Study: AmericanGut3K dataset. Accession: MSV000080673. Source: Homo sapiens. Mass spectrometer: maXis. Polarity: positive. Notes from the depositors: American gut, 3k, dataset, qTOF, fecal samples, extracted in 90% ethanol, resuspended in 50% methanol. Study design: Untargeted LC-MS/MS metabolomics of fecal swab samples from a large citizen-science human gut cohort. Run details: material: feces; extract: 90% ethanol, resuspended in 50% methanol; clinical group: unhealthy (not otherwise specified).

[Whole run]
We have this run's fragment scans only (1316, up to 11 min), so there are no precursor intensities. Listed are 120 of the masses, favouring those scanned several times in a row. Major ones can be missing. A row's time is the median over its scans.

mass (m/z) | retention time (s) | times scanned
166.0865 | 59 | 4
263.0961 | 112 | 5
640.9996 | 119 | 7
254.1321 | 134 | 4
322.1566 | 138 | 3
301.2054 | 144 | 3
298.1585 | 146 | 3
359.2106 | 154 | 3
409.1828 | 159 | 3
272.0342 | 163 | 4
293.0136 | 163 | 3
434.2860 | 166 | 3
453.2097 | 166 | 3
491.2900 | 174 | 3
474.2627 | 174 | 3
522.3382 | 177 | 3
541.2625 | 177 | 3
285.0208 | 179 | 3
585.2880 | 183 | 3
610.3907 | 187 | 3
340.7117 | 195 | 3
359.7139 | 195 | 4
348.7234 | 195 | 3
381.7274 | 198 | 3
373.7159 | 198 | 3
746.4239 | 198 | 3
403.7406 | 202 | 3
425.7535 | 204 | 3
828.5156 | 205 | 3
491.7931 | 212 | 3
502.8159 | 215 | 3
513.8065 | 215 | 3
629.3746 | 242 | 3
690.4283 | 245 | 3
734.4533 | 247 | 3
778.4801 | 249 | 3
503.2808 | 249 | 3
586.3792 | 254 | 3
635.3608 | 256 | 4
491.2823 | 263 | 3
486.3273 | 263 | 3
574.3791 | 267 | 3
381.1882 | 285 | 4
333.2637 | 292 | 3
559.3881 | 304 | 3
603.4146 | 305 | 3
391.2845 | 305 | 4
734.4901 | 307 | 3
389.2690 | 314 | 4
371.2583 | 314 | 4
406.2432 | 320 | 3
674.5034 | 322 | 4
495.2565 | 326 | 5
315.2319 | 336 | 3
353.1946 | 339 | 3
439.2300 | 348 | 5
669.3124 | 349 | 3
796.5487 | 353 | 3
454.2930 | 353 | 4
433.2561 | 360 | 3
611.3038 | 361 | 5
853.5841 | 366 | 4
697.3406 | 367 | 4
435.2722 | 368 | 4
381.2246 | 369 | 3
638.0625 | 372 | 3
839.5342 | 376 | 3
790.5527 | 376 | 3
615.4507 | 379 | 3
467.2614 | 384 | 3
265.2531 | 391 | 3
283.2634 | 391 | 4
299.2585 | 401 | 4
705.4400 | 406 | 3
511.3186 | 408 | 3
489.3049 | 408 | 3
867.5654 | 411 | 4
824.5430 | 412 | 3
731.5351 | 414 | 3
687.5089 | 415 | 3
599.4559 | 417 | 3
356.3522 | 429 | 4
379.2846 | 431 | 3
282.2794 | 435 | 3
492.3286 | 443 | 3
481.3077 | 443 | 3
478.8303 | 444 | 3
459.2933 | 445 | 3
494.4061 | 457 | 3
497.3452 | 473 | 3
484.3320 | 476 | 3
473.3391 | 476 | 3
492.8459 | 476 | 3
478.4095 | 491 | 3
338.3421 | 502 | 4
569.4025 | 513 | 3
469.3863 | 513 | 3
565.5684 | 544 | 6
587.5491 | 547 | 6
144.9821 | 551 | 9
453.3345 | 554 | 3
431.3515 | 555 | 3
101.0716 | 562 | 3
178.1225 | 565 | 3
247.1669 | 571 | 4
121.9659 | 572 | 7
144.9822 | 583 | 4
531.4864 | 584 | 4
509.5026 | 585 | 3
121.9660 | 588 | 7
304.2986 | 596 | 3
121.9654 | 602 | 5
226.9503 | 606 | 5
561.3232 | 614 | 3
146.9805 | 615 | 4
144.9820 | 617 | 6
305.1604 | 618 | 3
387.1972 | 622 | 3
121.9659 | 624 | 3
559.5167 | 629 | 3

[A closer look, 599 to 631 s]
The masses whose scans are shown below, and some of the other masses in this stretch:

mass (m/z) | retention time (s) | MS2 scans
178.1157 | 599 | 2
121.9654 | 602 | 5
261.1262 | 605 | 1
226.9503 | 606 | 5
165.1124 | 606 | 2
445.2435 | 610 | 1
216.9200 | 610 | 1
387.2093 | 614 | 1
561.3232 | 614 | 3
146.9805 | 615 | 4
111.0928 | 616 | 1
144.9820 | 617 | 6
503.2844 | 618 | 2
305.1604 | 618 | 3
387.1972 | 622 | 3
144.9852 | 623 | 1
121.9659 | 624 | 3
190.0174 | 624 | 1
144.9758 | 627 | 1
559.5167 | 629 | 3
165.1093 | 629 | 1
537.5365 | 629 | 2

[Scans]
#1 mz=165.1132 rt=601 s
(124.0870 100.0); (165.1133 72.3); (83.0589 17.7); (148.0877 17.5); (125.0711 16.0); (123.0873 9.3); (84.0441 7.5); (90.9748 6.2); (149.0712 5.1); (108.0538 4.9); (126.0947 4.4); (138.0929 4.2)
Tentative composition C8H13N4+. This scan alone may not settle the call.

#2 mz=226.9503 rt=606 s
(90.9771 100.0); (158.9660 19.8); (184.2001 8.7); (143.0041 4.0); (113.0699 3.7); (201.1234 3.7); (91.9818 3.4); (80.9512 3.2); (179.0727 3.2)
Likely salt cluster ion.

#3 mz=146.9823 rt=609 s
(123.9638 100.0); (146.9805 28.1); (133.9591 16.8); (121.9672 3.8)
Likely inorganic or metal-containing ion.

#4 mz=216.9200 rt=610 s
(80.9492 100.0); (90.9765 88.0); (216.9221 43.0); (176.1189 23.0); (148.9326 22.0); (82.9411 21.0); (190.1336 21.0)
Likely inorganic or metal-containing ion. This scan alone may not settle the call.

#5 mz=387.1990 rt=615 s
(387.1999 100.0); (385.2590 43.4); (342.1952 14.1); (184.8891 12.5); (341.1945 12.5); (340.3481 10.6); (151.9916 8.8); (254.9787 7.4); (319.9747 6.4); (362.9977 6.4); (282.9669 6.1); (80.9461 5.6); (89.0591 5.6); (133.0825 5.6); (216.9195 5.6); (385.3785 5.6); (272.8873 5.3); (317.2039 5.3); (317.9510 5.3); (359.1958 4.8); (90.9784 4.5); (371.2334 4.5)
Precursor loses CH2O2 to 341.1945. Fragments with one fitting formula: 89.0591 C4H9O2+.

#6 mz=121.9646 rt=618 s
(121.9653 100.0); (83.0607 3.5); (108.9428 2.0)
Likely inorganic or metal-containing ion. This scan alone may not settle the call.

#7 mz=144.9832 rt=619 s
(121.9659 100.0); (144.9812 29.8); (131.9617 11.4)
Tentative composition C5H2N2NaS+. The call may need more than this one scan. Some main peaks are unassigned, so the spectrum may be mixed.

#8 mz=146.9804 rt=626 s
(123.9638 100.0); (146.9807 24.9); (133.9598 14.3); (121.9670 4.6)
Likely inorganic or metal-containing ion.

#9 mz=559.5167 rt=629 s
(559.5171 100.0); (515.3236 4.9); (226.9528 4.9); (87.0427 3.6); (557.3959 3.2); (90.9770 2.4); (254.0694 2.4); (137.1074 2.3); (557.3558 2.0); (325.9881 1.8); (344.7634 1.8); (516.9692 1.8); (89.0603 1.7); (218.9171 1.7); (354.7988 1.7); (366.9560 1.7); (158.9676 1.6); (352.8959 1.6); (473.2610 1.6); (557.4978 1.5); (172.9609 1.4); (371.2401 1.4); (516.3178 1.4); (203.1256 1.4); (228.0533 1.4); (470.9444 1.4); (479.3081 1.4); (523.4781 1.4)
Tentative composition C34H68N2NaO2+. Another ion of the same compound would help confirm this.

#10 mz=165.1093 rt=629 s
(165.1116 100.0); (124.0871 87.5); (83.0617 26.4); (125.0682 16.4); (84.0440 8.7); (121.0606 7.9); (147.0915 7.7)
Unknown.

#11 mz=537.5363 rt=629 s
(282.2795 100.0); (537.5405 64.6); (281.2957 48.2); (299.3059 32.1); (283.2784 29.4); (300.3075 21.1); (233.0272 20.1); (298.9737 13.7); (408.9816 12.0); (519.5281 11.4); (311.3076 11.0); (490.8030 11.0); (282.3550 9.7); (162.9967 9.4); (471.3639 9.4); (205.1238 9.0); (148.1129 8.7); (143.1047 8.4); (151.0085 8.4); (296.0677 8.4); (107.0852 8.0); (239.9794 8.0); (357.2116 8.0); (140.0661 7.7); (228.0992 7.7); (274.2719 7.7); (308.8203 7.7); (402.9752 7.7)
Fragments with one fitting formula: 107.0852 C8H11+. Formula candidates: C34H69N2O2+, score 0.43.

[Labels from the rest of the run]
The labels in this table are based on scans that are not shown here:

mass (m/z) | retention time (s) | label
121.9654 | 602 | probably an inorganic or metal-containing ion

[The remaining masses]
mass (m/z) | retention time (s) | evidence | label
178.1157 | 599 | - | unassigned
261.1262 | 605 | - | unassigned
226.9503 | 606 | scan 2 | probably a salt cluster ion
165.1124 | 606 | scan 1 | tentatively C8H13N4+
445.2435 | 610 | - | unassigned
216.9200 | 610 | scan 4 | probably an inorganic or metal-containing ion
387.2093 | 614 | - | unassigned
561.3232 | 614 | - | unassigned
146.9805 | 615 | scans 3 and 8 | probably an inorganic or metal-containing ion
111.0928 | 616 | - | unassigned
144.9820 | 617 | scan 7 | tentatively C5H2N2NaS+ (the spectrum may be mixed)
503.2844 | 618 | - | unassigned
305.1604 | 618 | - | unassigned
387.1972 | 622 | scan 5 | unassigned
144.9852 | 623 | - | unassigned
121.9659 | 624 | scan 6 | probably an inorganic or metal-containing ion
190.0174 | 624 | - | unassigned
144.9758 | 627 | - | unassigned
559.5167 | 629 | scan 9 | tentatively C34H68N2NaO2+
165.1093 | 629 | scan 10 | unassigned
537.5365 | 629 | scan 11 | unassigned